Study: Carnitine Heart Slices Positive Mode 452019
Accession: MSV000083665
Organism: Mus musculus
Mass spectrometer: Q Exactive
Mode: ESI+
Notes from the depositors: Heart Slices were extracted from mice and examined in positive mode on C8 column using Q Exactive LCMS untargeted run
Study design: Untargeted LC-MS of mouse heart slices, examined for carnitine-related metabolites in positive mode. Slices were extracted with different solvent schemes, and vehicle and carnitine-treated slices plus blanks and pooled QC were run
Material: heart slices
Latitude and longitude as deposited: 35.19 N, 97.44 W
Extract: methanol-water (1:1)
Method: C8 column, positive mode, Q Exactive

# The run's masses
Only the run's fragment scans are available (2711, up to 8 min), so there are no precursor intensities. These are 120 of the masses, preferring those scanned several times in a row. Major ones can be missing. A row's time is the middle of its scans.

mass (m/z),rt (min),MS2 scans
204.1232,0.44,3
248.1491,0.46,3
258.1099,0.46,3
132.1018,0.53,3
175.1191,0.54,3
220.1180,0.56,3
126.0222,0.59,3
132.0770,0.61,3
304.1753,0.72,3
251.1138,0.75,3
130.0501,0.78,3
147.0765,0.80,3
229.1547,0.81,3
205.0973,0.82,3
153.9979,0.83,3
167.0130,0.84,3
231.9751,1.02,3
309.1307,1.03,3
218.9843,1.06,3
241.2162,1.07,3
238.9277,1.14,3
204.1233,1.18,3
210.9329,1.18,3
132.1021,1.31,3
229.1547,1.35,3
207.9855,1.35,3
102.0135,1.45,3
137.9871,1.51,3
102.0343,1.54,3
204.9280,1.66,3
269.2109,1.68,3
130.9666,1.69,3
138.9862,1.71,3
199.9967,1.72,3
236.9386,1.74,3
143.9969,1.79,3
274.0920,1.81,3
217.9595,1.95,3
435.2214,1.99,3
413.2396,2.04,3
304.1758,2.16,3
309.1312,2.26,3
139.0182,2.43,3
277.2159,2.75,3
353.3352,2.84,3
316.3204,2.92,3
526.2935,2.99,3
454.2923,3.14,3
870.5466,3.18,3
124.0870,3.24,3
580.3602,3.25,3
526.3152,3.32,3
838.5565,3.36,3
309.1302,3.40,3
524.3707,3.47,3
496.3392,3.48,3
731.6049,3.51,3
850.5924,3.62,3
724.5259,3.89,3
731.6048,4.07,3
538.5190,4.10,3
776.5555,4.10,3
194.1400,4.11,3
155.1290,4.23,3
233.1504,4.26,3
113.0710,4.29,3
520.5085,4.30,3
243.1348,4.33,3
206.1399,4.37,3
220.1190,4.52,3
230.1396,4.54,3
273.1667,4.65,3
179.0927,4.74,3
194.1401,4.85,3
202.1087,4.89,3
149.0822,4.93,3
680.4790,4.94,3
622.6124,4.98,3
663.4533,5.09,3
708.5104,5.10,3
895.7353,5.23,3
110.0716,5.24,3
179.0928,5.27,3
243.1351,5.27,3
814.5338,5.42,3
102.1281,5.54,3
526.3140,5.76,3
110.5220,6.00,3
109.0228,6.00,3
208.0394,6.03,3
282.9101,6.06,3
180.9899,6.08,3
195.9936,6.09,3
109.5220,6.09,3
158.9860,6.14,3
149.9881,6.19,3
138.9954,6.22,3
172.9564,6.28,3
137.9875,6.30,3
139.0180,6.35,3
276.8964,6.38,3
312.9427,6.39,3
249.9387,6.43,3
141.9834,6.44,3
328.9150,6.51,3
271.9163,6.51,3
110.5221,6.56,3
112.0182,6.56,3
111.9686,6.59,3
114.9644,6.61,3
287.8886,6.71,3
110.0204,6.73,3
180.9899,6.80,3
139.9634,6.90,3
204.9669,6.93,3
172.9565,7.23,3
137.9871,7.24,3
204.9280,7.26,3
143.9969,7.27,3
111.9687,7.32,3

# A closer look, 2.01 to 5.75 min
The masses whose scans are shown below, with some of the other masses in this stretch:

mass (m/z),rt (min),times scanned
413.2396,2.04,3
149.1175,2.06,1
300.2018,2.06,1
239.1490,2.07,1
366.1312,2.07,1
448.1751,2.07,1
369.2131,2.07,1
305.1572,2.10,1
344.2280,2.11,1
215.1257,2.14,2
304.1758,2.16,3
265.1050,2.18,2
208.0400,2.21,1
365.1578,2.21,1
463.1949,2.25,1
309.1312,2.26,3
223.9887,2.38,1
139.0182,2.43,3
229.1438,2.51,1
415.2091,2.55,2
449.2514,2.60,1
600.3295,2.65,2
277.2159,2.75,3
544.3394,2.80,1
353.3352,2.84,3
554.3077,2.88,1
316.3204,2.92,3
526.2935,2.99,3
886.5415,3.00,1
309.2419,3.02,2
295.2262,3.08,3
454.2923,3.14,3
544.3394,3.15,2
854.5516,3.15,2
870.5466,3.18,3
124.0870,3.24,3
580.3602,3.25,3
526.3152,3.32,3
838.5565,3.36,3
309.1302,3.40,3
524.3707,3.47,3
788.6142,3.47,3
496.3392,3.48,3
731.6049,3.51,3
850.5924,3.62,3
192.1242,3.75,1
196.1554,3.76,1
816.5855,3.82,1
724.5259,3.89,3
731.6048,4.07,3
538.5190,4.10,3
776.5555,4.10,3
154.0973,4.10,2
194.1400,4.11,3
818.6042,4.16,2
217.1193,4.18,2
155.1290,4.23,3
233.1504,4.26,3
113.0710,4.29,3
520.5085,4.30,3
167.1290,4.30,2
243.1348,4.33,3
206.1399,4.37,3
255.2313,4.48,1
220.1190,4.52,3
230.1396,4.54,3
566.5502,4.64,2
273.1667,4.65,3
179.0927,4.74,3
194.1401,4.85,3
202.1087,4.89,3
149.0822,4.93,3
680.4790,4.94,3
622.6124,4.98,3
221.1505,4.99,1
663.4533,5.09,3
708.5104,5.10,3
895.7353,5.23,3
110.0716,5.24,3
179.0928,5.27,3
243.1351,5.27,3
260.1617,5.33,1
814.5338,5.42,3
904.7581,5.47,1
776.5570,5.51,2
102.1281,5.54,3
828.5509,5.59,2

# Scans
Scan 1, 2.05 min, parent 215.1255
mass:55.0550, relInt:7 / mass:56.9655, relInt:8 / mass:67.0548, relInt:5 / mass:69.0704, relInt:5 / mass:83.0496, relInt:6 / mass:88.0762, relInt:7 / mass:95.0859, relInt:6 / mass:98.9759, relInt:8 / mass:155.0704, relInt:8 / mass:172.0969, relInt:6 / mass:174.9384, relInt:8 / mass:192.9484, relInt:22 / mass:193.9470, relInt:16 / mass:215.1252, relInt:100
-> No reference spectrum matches. No formula scored well.

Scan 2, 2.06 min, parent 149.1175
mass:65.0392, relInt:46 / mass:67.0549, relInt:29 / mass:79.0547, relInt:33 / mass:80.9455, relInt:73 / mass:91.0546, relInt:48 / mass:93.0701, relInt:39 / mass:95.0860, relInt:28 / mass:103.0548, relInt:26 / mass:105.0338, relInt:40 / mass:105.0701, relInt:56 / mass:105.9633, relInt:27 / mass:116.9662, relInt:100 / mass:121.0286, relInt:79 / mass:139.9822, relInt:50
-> Tentative composition C7H17O3+. The call may need more than this one scan.

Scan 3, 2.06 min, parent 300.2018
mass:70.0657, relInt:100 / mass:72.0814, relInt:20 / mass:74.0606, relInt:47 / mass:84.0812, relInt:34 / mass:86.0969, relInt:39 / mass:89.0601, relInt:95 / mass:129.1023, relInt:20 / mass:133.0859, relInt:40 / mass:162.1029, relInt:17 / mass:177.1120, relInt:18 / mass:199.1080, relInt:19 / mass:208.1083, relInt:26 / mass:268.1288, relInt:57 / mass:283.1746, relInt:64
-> Tentative composition C12H30NO7+. This scan alone may not settle the call. (p = 0.80)

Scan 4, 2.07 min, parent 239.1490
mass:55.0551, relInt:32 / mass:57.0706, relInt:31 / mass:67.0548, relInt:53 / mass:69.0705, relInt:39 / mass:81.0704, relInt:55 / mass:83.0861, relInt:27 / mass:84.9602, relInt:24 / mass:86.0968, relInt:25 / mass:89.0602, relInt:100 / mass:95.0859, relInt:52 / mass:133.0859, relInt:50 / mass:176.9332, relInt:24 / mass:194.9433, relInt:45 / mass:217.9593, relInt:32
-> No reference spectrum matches. No formula scored well. By mass alone: 89.0602 C4H9O2+, 69.0705 C5H9+, 67.0548 C5H7+, 57.0706 C4H9+, 55.0551 C4H7+.

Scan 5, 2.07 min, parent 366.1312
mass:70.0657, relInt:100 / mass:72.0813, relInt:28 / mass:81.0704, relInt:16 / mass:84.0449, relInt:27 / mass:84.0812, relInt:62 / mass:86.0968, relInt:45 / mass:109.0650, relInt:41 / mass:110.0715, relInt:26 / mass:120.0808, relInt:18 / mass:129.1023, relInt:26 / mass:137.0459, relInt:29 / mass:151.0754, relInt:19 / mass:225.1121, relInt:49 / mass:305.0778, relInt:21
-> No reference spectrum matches. Tentative formulas, best first: C19H21NNaO5+, score 0.10. Mass differences fit C2H8NO4P to 225.1121. By mass alone: 86.0968 C5H12N+, 84.0812 C5H10N+, 84.0449 C4H6NO+, 72.0813 C4H10N+, 70.0657 C4H8N+.

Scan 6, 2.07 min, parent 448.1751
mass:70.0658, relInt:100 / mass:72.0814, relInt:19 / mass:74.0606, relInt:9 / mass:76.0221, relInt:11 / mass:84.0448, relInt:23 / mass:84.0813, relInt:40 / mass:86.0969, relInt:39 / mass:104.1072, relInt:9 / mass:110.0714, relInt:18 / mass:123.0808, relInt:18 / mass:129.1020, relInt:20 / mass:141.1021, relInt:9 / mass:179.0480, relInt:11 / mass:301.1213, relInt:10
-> Tentative composition C18H30N3O8S+. (p = 0.53)

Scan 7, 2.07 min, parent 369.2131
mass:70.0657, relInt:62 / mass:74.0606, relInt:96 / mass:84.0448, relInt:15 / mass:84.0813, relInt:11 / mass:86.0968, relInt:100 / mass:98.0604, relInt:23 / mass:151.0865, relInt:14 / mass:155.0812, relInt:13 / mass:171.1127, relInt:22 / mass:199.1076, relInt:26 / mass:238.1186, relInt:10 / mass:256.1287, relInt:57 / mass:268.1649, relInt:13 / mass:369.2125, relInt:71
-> Assigned ions: 86.0968 C5H12N+, 74.0606 C3H8NO+, 70.0657 C4H8N+. Tentative composition C17H29N4O5+. (p = 0.69) Likely class: Carboxylic acids and derivatives.

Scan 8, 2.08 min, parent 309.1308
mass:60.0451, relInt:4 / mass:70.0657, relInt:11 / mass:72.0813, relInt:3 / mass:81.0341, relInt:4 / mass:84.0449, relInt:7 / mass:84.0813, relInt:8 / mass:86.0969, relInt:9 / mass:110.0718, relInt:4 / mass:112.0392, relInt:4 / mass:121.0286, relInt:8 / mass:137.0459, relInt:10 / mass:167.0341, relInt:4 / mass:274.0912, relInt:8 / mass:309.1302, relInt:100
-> Tentative composition C11H21N2O8+. This scan alone may not settle the call. (p = 0.69).
Possible structures (probability): 0.06 5-N-Acetyl-2-deoxy-2,3-didehydro-neuraminic acid, CC(=O)NC1C(O)C=C(C(=O)O)OC1C(O)C(O)CO as [M+NH4]+; 0.05 CC(=O)NC1C(O)CC(O)(C(=O)O)OC1C(O)C(O)CN as [M+H]+; 0.89 other

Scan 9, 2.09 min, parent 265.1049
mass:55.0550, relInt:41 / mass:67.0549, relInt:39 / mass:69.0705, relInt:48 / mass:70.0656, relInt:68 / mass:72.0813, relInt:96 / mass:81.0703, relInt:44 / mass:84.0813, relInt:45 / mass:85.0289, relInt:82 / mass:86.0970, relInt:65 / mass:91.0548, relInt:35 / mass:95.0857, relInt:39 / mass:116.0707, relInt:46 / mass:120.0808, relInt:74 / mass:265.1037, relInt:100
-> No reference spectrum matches. No formula scored well. By mass alone: 120.0808 C8H10N+, 86.0970 C5H12N+, 85.0289 C4H5O2+, 72.0813 C4H10N+, 70.0656 C4H8N+.

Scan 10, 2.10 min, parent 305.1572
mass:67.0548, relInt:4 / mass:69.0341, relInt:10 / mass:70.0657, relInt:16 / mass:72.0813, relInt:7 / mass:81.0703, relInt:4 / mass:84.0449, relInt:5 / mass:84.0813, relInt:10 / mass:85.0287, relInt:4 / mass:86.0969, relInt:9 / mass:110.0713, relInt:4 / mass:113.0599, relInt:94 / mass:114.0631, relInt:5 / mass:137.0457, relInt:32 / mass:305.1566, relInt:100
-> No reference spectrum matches. No formula scored well. By mass alone: 86.0969 C5H12N+, 84.0813 C5H10N+, 72.0813 C4H10N+, 70.0657 C4H8N+, 69.0341 C4H5O+.

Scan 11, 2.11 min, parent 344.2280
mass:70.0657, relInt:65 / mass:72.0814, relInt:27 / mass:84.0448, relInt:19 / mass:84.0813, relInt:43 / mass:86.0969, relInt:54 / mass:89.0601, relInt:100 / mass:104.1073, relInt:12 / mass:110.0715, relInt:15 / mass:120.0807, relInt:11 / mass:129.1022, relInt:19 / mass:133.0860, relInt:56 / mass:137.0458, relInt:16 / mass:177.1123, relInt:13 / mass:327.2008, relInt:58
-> Ion formula C14H34NO8+; adduct and structure open. (p = 0.96) Likely class: Organooxygen compounds. This scan alone may not settle the call.

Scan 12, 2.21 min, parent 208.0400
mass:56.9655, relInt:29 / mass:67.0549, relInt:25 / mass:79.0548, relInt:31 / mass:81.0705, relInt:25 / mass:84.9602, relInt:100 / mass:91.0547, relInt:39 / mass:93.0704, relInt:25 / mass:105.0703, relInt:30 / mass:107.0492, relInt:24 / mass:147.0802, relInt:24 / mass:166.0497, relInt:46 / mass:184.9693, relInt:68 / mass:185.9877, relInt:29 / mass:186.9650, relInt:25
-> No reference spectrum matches. No formula scored well.

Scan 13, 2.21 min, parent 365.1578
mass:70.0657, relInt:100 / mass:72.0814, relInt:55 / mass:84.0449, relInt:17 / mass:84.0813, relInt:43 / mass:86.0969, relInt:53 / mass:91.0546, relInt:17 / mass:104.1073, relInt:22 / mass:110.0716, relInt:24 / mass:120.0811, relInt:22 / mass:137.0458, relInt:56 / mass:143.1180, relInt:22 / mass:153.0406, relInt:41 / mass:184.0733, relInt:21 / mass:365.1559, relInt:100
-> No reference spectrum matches. No formula scored well. By mass alone: 104.1073 C5H14NO+, 86.0969 C5H12N+, 84.0813 C5H10N+, 72.0814 C4H10N+, 70.0657 C4H8N+.

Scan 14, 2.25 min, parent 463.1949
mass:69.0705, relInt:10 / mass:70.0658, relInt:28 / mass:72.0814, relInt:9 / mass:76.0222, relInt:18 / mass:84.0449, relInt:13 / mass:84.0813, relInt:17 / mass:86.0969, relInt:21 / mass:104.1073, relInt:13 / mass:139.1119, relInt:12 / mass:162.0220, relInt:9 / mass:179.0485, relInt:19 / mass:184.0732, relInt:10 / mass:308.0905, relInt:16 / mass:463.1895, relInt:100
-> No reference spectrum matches. Tentative formulas, best first: C18H32N4O8P+, score 0.25. By mass alone: 104.1073 C5H14NO+, 86.0969 C5H12N+, 84.0813 C5H10N+, 84.0449 C4H6NO+, 70.0658 C4H8N+.

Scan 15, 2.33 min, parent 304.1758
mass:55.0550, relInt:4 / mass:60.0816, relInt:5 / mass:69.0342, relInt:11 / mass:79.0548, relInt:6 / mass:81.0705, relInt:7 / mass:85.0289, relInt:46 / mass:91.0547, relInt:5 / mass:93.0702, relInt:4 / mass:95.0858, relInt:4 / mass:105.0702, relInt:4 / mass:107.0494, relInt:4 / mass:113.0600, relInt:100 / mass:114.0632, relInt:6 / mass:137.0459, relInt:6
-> Peaks explained: 113.0600 C6H9O2+, 85.0289 C4H5O2+, 81.0705 C6H9+, 69.0342 C4H5O+. [M+H]+ of CAR 7:1;O2, C14H25NO6 (rule-based lipid annotation).

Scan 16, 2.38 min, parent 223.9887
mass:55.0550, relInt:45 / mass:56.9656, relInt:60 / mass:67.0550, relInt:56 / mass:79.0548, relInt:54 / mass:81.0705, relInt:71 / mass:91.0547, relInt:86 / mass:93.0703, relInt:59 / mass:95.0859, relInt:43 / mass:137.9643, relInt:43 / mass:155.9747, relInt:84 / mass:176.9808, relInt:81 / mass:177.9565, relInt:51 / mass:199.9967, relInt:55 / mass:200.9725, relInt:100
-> Probably not a sample metabolite as such: iron adduct ion, FeC8H7N3Na+. This scan alone may not settle the call. (p = 0.92)

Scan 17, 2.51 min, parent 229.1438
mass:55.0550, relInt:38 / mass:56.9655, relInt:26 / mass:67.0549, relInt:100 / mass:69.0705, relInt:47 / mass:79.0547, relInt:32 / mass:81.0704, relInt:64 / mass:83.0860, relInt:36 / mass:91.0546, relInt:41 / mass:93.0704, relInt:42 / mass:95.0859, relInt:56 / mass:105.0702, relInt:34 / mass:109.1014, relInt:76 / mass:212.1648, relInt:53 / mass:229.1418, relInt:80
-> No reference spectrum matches. Tentative formulas, best first: C12H21O4+, score 0.46. Mass differences fit C6H10O4 to 83.0860. By mass alone: 109.1014 C8H13+, 95.0859 C7H11+, 81.0704 C6H9+, 69.0705 C5H9+, 67.0549 C5H7+.

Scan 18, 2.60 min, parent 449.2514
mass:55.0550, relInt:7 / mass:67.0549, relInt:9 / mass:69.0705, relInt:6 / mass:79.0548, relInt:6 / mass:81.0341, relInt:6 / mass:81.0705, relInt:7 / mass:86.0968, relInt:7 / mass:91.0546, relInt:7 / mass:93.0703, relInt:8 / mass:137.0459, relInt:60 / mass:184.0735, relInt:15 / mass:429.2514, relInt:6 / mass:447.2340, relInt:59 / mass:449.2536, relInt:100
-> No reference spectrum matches. No formula scored well. By mass alone: 93.0703 C7H9+, 86.0968 C5H12N+, 81.0705 C6H9+, 67.0549 C5H7+, 55.0550 C4H7+.

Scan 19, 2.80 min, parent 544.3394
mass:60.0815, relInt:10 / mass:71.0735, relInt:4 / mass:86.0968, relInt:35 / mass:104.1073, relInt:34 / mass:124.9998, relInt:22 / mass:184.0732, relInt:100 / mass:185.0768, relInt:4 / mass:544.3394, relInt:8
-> Tentative composition C26H52NNaO7P+. (p = 0.88) Likely class: Glycerophospholipids. Another ion of the same compound would help confirm this.

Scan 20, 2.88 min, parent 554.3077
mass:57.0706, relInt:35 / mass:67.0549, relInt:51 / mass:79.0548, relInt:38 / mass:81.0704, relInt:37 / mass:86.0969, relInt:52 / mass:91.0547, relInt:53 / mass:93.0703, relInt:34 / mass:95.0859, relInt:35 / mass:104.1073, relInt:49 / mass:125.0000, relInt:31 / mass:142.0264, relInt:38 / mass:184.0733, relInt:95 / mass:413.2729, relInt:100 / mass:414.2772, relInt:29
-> Assigned ions: 184.0733 C5H15NO4P+, 91.0547 C7H7+, 86.0969 C5H12N+. Ion formula C25H49NO10P+; adduct and structure open. (p = 0.92) Likely class: Glycerophospholipids.

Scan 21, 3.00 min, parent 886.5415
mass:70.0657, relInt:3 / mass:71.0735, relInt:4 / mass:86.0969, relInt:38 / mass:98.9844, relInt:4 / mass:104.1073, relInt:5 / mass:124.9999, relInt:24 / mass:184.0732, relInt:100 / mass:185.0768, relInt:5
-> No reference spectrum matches. No formula scored well. By mass alone: 104.1073 C5H14NO+, 86.0969 C5H12N+.

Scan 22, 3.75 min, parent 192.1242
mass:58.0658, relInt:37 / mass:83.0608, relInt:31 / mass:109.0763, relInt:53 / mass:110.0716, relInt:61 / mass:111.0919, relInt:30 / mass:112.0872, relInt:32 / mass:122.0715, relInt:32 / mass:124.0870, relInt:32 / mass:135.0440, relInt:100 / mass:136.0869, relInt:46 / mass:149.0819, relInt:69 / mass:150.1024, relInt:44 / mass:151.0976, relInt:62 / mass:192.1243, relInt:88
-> Assigned product ions: 151.0976 C7H11N4+, 150.1024 C8H12N3+, 149.0819 C7H9N4+, 136.0869 C7H10N3+, 110.0716 C5H8N3+, 109.0763 C6H9N2+. Tentative composition C9H14N5+. (p = 0.88)

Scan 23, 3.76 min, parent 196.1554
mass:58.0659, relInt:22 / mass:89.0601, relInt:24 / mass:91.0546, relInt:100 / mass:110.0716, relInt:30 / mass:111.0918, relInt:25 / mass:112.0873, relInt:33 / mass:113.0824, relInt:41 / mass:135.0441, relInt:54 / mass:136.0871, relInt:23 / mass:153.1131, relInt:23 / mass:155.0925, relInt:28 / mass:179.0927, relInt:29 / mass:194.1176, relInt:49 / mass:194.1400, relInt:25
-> Tentative composition C9H18N5+. Another ion of the same compound would help confirm this. (p = 0.84)

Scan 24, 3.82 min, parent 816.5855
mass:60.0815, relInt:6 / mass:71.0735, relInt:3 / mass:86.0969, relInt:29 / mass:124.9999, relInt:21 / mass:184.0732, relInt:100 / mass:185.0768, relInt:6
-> Assigned product ions: 86.0969 C5H12N+, 60.0815 C3H10N+. Tentative composition C46H84NNaO7P+. (p = 0.57) Likely class: Glycerophospholipids.

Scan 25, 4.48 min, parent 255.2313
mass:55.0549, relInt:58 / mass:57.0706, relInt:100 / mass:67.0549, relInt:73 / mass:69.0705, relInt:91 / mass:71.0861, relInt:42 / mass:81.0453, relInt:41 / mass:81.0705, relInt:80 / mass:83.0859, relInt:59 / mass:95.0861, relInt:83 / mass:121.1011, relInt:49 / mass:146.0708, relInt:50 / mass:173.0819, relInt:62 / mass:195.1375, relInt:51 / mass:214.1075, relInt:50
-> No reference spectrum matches. No formula scored well. By mass alone: 95.0861 C7H11+, 81.0705 C6H9+, 69.0705 C5H9+, 67.0549 C5H7+, 57.0706 C4H9+.

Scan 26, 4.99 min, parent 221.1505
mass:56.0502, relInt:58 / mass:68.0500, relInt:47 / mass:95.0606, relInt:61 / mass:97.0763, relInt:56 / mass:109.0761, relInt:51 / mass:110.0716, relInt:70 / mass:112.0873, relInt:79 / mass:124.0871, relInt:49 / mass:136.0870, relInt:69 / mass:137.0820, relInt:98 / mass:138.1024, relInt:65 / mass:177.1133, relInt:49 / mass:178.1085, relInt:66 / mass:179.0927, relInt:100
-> Tentative composition C10H17N6+. Another ion of the same compound would help confirm this. (p = 0.82)

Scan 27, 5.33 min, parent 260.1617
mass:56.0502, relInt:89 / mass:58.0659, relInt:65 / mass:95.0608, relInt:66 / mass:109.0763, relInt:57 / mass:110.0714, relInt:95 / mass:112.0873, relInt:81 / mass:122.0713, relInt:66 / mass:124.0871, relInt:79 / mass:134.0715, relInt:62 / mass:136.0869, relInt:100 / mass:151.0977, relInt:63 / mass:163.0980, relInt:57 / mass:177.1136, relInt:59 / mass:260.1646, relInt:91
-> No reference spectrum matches. Tentative formulas, best first: C12H18N7+, score 0.09. By mass alone: 124.0871 C6H10N3+, 110.0714 C5H8N3+, 95.0608 C5H7N2+, 58.0659 C3H8N+, 56.0502 C3H6N+.

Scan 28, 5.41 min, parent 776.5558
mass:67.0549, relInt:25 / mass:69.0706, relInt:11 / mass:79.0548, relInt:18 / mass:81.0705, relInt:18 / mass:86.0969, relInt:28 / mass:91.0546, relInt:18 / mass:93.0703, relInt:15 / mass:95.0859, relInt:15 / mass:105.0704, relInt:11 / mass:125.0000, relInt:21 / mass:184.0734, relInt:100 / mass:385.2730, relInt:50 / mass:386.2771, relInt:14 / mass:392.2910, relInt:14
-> Peaks explained: 184.0734 C5H15NO4P+, 125.0000 C2H6O4P+, 86.0969 C5H12N+, 67.0549 C5H7+. Tentative composition C45H79NO7P+. (p = 0.85) Likely class: Glycerophospholipids.

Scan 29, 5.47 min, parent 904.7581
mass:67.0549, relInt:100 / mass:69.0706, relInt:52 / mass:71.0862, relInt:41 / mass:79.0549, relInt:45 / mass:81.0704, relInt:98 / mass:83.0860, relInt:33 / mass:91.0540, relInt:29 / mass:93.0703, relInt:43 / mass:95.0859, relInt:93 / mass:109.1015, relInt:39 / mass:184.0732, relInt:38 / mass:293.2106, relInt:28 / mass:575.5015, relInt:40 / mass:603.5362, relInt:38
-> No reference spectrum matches. No formula scored well. By mass alone: 95.0859 C7H11+, 81.0704 C6H9+, 79.0549 C6H7+, 69.0706 C5H9+, 67.0549 C5H7+.

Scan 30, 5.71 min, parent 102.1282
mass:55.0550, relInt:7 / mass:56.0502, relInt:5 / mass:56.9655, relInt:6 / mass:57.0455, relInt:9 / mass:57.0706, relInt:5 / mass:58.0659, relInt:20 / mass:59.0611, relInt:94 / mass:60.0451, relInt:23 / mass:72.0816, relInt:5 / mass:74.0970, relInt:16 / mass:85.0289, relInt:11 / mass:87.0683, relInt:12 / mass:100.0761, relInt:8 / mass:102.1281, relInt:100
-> Fragment formulas: 74.0970 C4H12N+, 58.0659 C3H8N+, 55.0550 C4H7+. Ion formula C6H16N+; adduct and structure open.

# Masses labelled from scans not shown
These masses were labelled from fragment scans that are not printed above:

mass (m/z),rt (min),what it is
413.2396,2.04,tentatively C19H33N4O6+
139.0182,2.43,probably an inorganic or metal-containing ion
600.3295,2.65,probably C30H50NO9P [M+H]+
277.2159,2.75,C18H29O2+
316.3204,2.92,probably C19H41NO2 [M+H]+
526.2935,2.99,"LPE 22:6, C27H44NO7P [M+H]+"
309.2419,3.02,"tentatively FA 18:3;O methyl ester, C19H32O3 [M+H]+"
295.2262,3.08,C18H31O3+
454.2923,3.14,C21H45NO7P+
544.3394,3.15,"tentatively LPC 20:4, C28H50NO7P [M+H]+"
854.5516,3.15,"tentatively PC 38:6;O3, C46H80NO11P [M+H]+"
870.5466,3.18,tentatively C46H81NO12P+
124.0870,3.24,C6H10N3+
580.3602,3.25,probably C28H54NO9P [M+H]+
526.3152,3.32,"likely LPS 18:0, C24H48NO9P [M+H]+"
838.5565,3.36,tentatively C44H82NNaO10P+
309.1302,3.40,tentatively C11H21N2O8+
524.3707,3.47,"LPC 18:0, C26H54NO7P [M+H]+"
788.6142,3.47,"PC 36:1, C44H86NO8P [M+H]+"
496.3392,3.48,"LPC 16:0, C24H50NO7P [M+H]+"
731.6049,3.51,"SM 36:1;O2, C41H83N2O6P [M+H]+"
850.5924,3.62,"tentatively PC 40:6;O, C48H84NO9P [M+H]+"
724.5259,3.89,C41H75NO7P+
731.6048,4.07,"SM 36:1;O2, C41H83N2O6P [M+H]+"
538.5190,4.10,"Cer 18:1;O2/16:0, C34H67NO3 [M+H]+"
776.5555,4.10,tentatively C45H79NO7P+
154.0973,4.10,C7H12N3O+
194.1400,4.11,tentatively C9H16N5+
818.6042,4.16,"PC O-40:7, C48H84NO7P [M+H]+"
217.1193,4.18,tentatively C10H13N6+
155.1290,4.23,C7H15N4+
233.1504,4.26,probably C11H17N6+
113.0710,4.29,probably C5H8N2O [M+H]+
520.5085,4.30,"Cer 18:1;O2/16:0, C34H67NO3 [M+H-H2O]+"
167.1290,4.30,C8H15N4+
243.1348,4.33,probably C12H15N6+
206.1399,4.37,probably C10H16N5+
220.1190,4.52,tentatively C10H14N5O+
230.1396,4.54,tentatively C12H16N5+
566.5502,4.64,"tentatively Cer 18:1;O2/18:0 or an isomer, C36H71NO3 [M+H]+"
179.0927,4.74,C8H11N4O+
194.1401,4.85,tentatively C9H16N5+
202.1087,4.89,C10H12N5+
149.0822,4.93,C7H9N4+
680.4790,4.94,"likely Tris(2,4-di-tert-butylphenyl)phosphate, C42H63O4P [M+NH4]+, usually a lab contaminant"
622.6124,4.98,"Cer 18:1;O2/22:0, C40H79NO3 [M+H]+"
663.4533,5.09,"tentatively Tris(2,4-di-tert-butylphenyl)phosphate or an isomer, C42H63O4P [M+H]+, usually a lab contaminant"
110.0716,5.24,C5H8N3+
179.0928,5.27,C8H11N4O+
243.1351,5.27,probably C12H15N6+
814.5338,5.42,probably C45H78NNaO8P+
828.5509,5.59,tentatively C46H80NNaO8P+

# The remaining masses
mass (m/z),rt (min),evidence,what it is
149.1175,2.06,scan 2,tentatively C7H17O3+
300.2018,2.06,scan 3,tentatively C12H30NO7+
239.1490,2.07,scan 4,unlabelled
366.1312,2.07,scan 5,unlabelled
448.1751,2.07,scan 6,tentatively C18H30N3O8S+
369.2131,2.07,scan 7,tentatively C17H29N4O5+
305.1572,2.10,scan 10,unlabelled
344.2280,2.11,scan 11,probably C14H34NO8+
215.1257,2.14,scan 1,unlabelled
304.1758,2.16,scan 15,"CAR 7:1;O2, C14H25NO6 [M+H]+"
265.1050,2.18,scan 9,unlabelled
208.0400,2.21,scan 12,unlabelled
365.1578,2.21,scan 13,unlabelled
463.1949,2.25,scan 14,unlabelled
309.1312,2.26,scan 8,tentatively C11H21N2O8+
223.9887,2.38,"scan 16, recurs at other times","probably an iron adduct ion (perhaps background, or a peak's tail)"
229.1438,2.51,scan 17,unlabelled
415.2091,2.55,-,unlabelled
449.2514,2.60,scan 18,unlabelled
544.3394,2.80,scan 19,tentatively C26H52NNaO7P+
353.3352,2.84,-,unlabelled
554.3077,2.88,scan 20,C25H49NO10P+
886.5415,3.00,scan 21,unlabelled
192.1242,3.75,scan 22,tentatively C9H14N5+
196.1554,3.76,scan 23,tentatively C9H18N5+
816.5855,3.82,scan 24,tentatively C46H84NNaO7P+
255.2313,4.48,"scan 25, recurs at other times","unlabelled (perhaps background, or a peak's tail)"
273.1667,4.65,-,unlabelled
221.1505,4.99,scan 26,tentatively C10H17N6+
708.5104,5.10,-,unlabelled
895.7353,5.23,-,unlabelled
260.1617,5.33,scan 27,unlabelled
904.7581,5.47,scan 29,unlabelled
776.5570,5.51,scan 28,tentatively C45H79NO7P+
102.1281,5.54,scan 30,probably C6H16N+